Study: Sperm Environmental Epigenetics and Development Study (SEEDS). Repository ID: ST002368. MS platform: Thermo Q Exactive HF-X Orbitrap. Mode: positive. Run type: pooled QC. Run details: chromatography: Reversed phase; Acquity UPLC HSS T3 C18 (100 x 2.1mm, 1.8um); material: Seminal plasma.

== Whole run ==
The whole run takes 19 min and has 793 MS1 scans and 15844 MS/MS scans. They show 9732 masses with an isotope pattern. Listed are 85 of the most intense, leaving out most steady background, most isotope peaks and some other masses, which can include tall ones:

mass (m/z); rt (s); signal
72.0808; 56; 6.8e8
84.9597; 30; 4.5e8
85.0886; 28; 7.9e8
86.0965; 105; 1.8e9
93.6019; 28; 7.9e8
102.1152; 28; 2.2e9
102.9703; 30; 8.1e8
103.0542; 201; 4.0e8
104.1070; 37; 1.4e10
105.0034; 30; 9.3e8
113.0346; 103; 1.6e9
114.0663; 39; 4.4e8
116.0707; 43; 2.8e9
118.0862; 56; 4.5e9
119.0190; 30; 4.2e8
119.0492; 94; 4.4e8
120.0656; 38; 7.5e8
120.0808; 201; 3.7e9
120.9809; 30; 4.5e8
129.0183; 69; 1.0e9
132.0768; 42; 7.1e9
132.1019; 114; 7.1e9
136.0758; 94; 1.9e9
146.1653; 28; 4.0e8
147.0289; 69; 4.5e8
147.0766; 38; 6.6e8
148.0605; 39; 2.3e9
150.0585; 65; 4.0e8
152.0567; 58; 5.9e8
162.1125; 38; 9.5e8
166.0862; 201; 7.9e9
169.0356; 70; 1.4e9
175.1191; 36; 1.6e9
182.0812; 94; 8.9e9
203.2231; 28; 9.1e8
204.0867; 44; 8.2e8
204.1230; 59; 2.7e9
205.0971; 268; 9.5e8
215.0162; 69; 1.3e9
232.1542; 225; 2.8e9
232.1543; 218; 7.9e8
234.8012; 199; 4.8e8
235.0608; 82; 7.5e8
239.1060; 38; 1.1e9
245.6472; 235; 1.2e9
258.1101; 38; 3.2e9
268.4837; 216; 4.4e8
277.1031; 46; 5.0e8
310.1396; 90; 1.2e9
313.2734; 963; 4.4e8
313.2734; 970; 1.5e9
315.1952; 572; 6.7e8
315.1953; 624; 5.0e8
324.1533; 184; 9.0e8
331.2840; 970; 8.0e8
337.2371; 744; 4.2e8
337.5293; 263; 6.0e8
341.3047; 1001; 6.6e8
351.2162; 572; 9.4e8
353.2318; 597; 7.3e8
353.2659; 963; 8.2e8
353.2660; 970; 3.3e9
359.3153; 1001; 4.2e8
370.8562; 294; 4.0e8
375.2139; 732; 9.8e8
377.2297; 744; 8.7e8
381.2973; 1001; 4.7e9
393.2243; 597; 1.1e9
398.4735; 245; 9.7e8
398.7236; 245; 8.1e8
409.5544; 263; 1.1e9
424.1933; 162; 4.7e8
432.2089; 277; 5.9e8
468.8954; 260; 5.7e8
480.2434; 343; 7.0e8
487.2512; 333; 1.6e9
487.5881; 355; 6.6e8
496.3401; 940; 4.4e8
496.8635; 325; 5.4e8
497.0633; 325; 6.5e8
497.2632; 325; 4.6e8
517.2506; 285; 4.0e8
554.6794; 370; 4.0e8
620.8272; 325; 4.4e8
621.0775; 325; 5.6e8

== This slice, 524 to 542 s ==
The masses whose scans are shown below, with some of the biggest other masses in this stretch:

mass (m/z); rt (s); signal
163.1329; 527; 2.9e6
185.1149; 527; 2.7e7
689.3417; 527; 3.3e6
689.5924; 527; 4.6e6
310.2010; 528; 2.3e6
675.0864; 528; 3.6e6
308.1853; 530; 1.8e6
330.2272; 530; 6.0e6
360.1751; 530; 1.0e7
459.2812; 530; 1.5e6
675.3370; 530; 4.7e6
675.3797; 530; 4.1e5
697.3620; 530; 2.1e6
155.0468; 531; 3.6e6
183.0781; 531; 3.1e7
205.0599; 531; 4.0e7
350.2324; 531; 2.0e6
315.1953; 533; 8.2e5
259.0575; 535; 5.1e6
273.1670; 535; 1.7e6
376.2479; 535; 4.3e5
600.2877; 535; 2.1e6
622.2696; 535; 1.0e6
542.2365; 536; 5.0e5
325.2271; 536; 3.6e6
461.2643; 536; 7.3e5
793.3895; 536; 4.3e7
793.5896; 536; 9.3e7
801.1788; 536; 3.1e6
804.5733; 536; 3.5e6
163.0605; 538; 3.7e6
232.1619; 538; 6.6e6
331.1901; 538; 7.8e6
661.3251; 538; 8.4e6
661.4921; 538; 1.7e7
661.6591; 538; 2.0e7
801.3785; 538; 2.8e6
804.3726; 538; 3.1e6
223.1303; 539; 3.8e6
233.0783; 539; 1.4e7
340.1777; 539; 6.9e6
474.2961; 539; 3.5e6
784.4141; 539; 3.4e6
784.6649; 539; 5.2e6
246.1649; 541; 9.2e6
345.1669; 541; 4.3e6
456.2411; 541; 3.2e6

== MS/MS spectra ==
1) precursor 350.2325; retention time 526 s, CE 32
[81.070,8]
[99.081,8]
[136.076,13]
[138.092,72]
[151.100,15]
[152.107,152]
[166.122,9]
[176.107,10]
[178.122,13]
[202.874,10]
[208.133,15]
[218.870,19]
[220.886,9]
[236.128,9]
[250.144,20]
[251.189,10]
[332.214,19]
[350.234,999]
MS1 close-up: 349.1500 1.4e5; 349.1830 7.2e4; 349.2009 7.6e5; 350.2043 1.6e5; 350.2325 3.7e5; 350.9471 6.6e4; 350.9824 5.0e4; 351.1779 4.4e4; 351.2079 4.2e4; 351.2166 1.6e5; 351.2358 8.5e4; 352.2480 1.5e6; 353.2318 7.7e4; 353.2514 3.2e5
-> Ion formula C20H32NO4+; adduct and structure open. Confidence 0.99.
Peaks:
- 350.234 C20H32NO4+ precursor
- 250.144 C14H20NO3+
- 236.128 C13H18NO3+
- 208.133 C12H18NO2+
- 176.107 C11H14NO+
- 166.122 C10H16NO+
- 152.107 C9H14NO+
- 138.092 C8H12NO+
- 136.076 C8H10NO+
- 99.081 C6H11O+
- 81.070 C6H9+

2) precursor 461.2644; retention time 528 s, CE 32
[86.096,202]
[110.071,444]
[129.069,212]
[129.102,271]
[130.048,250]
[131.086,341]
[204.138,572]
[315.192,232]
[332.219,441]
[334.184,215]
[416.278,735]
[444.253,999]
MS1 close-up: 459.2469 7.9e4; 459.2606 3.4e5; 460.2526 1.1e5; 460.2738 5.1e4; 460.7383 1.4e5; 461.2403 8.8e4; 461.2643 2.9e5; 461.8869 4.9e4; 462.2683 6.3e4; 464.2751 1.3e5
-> Fragments with one fitting formula: 129.102 C6H13N2O+, 110.071 C5H8N3+, 86.096 C5H12N+.

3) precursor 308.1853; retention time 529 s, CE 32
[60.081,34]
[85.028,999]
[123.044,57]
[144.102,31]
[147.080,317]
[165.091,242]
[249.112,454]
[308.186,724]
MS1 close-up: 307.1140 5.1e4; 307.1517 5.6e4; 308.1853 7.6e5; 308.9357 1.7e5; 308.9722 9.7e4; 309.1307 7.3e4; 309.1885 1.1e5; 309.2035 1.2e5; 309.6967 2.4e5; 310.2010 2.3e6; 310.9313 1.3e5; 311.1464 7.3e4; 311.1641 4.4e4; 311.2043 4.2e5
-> Ion formula C17H26NO4+; adduct and structure open. Confidence 1.00.
Peaks:
- 308.186 C17H26NO4+ precursor
- 249.112 C14H17O4+
- 165.091 C10H13O2+
- 147.080 C10H11O+
- 123.044 C7H7O2+
- 85.028 C4H5O2+

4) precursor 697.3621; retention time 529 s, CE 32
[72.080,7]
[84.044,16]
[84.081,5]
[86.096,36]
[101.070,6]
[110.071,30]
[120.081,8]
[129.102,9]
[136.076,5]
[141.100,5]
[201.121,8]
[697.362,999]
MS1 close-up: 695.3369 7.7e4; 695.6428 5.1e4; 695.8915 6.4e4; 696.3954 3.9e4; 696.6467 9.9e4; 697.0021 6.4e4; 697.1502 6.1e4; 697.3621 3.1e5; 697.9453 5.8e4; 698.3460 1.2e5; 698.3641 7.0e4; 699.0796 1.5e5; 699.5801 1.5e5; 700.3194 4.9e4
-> Fragments with one fitting formula: 136.076 C8H10NO+, 129.102 C6H13N2O+, 120.081 C8H10N+, 110.071 C5H8N3+, 101.070 C4H9N2O+, 86.096 C5H12N+, 84.081 C5H10N+, 84.044 C4H6NO+, 72.080 C4H10N+.

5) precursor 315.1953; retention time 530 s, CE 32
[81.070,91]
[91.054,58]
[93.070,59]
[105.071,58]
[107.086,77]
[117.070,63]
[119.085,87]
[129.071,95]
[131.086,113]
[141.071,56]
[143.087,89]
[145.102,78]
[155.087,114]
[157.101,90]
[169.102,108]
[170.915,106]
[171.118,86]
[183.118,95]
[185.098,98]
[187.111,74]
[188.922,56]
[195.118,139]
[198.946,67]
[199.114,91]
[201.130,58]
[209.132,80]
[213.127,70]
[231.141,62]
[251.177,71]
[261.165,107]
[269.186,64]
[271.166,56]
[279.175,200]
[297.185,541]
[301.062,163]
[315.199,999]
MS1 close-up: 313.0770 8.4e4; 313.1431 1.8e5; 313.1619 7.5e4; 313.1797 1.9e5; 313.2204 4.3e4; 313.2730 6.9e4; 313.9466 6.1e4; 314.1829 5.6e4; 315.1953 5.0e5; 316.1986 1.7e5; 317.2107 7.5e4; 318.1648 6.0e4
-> Losses from the precursor: H2O to 297.185, 2 H2O to 279.175, 3 H2O to 261.165. Fragments with one fitting formula: 171.118 C13H15+, 157.101 C12H13+, 145.102 C11H13+, 117.070 C9H9+, 107.086 C8H11+, 93.070 C7H9+, 91.054 C7H7+, 81.070 C6H9+.

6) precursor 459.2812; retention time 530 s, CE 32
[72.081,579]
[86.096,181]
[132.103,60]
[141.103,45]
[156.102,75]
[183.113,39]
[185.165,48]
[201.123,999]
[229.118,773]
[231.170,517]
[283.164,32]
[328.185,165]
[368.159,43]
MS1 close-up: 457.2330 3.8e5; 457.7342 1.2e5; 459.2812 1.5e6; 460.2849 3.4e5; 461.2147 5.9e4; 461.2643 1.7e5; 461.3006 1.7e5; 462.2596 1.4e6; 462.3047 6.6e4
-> Ion C21H39N4O7+, likely [M+H]+ of C21H38N4O7; structure open. Confidence 0.99.
Peaks:
- 231.170 C11H23N2O3+
- 229.118 C10H17N2O4+
- 201.123 C9H17N2O3+
- 185.165 C10H21N2O+
- 156.102 C8H14NO2+
- 141.103 C7H13N2O+
- 132.103 C6H14NO2+
- 86.096 C5H12N+
- 72.081 C4H10N+

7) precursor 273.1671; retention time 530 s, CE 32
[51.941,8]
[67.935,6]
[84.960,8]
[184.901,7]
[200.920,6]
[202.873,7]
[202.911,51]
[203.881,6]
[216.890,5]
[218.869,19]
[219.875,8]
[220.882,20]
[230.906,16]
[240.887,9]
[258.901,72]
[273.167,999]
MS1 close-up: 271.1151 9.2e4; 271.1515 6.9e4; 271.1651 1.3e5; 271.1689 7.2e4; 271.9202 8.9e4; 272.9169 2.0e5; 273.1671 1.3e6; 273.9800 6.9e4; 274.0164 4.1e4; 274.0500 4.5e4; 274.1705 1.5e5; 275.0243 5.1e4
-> Likely inorganic or metal-containing ion. Confidence 0.80.

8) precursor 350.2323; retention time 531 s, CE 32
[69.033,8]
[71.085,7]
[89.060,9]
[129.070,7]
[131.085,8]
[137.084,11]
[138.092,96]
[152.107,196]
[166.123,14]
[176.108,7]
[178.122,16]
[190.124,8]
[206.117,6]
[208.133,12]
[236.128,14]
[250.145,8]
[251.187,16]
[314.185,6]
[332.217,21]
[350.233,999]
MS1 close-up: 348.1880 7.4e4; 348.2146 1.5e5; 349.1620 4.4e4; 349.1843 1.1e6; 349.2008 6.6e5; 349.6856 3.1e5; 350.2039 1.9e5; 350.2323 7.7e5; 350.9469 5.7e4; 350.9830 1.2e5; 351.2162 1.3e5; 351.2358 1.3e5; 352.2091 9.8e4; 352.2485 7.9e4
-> Ion formula C20H32NO4+; adduct and structure open. Confidence 0.99.
Peaks:
- 350.233 C20H32NO4+ precursor
- 250.145 C14H20NO3+
- 236.128 C13H18NO3+
- 208.133 C12H18NO2+
- 190.124 C12H16NO+
- 178.122 C11H16NO+
- 166.123 C10H16NO+
- 152.107 C9H14NO+
- 138.092 C8H12NO+
- 69.033 C4H5O+

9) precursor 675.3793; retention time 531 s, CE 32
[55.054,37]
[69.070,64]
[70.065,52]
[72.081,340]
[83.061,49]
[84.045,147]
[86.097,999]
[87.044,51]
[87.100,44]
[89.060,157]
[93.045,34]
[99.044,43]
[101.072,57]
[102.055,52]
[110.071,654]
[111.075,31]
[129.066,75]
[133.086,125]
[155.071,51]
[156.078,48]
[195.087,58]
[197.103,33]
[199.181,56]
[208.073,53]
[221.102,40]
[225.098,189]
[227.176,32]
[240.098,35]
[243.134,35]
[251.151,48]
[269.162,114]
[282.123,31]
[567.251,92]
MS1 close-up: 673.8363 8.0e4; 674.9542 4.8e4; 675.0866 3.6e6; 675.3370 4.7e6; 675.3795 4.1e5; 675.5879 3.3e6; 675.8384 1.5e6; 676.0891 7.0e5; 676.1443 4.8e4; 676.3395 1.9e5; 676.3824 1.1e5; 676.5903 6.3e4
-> Fragments with one fitting formula: 133.086 C6H13O3+, 129.066 C5H9N2O2+, 110.071 C5H8N3+, 102.055 C4H8NO2+, 89.060 C4H9O2+, 87.044 C4H7O2+, 86.097 C5H12N+, 84.045 C4H6NO+, 72.081 C4H10N+, 70.065 C4H8N+, 69.070 C5H9+. The spectrum may be mixed.

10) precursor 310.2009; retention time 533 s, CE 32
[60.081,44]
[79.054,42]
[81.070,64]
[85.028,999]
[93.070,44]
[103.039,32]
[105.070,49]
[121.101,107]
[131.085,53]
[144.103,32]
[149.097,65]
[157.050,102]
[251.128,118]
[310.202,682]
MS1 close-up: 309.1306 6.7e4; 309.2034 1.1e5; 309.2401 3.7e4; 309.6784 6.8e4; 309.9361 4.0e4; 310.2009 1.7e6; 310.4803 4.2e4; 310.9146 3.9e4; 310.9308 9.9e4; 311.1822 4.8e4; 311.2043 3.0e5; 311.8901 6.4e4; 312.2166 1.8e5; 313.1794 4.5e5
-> acylcarnitine; CAR 10:3; C17H27NO4; [M+H]+.
Peaks:
- 310.202 C17H28NO4+ precursor
- 251.128 C14H19O4+
- 157.050 C7H9O4+
- 149.097 C10H13O+
- 131.085 C10H11+
- 121.101 C9H13+
- 105.070 C8H9+
- 93.070 C7H9+
- 85.028 C4H5O2+
- 81.070 C6H9+
- 79.054 C6H7+
- 60.081 C3H10N+

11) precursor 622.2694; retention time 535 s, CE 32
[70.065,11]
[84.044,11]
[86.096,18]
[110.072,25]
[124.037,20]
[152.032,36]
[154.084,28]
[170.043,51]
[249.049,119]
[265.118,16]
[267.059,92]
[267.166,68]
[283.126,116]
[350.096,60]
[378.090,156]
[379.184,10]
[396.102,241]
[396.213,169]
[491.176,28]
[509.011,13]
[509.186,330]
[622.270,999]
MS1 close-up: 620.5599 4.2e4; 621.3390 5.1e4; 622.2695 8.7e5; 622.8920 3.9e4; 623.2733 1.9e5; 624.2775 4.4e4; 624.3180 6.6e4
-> Ion C26H41N5NaO11+, likely [M+Na]+ of C26H41N5O11; structure open. Confidence 0.95.
Peaks:
- 622.270 C26H41N5NaO11+ precursor
- 509.186 C20H30N4NaO10+
- 491.176 C20H28N4NaO9+
- 396.213 C19H30N3O6+
- 396.102 C14H19N3NaO9+
- 350.096 C13H17N3NaO7+
- 283.126 C11H20N2NaO5+
- 267.166 C9H23N4O5+
- 267.059 C9H12N2NaO6+
- 265.118 C13H17N2O4+
- 249.049 C9H10N2NaO5+
- 154.084 C6H13NNaO2+
- 152.032 C5H7NNaO3+
- 124.037 C4H7NNaO2+
- 110.072 C5H8N3+
- 86.096 C5H12N+

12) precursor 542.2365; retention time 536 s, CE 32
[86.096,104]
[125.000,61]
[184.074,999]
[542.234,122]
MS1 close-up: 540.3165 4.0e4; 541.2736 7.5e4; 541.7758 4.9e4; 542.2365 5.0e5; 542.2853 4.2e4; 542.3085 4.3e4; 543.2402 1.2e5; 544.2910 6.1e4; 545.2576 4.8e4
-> Formula candidates: C27H37NNaO9+, score 0.69. If right, neutral C27H37NO9, [M+Na]+. Fragments with one fitting formula: 86.096 C5H12N+.

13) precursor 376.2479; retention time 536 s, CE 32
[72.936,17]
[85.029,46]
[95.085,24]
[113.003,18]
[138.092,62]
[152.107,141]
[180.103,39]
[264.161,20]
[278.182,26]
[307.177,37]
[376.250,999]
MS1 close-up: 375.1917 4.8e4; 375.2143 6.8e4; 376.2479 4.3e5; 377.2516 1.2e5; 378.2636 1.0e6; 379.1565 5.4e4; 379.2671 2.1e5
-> Ion formula C22H34NO4+; adduct and structure open. Confidence 0.99.
Peaks:
- 376.250 C22H34NO4+ precursor
- 307.177 C17H25NO4+•
- 180.103 C10H14NO2+
- 152.107 C9H14NO+
- 138.092 C8H12NO+
- 95.085 C7H11+
- 85.029 C4H5O2+

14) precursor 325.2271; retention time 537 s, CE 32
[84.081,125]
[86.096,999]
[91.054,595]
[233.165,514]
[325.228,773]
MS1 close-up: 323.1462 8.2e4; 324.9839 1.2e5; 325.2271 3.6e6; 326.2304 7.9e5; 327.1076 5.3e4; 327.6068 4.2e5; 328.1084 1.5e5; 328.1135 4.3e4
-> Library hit: Denatonium; C21H29N2O; [M]+; CC[N+](CC)(CC(=O)Nc1c(C)cccc1C)Cc1ccccc1.
Peaks:
- 325.228 C21H29N2O+ precursor
- 233.165 C14H21N2O+
- 91.054 C7H7+ benzyl/tropylium
- 86.096 C5H12N+
- 84.081 C5H10N+

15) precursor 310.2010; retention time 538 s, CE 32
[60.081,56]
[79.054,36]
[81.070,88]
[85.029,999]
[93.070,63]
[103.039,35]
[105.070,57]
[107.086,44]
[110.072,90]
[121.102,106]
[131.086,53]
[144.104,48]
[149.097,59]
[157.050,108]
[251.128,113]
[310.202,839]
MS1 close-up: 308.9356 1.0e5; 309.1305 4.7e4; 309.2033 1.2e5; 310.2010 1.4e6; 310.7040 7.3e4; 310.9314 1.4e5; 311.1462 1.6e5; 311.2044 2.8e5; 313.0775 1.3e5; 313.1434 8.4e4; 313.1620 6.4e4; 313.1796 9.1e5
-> Fragments are those of a acylcarnitine. Mass fits CAR 10:3, C17H27NO4, as [M+H]+.
Peaks:
- 310.202 C17H28NO4+ precursor
- 251.128 C14H19O4+
- 157.050 C7H9O4+
- 149.097 C10H13O+
- 131.086 C10H11+
- 121.102 C9H13+
- 107.086 C8H11+
- 105.070 C8H9+
- 93.070 C7H9+
- 85.029 C4H5O2+
- 81.070 C6H9+
- 60.081 C3H10N+

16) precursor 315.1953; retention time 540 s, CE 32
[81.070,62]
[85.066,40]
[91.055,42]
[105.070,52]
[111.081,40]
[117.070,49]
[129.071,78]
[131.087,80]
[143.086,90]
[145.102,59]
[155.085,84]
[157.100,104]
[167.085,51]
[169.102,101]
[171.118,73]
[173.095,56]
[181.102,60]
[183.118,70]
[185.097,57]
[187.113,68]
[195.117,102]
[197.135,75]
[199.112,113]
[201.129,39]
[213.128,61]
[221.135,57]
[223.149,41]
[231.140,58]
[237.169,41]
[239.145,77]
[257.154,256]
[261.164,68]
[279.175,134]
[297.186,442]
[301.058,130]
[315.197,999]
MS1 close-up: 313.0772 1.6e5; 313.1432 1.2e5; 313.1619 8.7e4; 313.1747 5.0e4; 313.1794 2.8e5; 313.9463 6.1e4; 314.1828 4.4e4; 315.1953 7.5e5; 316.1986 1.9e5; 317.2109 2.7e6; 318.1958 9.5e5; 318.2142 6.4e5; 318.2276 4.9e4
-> Ion formula C20H27O3+; adduct and structure open. Confidence 1.00.
Peaks:
- 315.197 C20H27O3+ precursor
- 297.186 C20H25O2+
- 279.175 C20H23O+
- 261.164 C20H21+
- 257.154 C17H21O2+
- 223.149 C17H19+
- 213.128 C15H17O+
- 199.112 C14H15O+
- 195.117 C15H15+
- 183.118 C14H15+
- 171.118 C13H15+
- 169.102 C13H13+
- 167.085 C13H11+
- 155.085 C12H11+
- 145.102 C11H13+
- 143.086 C11H11+
- 131.087 C10H11+
- 117.070 C9H9+
- 111.081 C7H11O+
- 105.070 C8H9+
- 91.055 C7H7+
- 85.066 C5H9O+
- 81.070 C6H9+

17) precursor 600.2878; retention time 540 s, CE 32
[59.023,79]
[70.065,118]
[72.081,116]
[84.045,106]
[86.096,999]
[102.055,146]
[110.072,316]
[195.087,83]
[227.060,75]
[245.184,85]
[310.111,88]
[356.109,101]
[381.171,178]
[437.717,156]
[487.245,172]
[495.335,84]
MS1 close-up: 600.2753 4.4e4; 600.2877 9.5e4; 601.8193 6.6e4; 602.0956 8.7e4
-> Comes out with scan 11, and together they fit one molecule, C26H41N5O11, as [M+Na]+ there and [M+H]+ here. The ion is then C26H42N5O11+.
Peaks:
- 381.171 C23H25O5+
- 356.109 C14H18N3O8+
- 195.087 C7H15O6+
- 110.072 C5H8N3+
- 102.055 C4H8NO2+
- 86.096 C5H12N+
- 84.045 C4H6NO+
- 72.081 C4H10N+
- 70.065 C4H8N+

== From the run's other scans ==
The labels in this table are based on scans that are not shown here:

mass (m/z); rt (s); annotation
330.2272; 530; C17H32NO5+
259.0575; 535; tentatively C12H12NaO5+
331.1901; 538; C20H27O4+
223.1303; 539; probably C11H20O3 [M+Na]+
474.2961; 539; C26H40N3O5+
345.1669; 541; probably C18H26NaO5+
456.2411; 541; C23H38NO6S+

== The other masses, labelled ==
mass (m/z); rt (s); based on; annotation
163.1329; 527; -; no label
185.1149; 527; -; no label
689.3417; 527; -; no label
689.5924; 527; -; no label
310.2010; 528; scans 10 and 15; CAR 10:3, C17H27NO4 [M+H]+
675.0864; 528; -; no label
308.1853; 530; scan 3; C17H26NO4+
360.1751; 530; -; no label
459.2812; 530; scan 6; probably C21H38N4O7 [M+H]+
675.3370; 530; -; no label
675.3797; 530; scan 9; no label
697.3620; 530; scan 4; no label
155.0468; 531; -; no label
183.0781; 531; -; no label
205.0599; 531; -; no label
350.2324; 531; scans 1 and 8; C20H32NO4+
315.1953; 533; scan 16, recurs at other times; C20H27O3+ (perhaps background, or a peak's tail)
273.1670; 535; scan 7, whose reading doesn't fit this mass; no label
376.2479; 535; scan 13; C22H34NO4+
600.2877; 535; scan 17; probably C26H41N5O11 [M+H]+
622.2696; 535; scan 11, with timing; probably [M+Na]+ of the molecule that gives 600.2877 (C26H41N5O11)
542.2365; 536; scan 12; no label
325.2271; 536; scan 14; putatively Denatonium, C21H29N2O [M]+, usually a lab contaminant
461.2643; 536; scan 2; no label
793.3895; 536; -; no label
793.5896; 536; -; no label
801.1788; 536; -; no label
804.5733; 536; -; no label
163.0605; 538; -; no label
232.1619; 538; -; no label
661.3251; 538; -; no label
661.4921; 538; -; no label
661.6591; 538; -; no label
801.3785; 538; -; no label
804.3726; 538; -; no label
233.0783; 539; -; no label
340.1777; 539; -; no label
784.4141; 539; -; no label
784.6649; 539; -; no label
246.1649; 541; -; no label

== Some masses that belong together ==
- At 535 s, 2 masses probably come from one molecule, C26H41N5O11: 600.2877 [M+H]+ and 622.2696 [M+Na]+.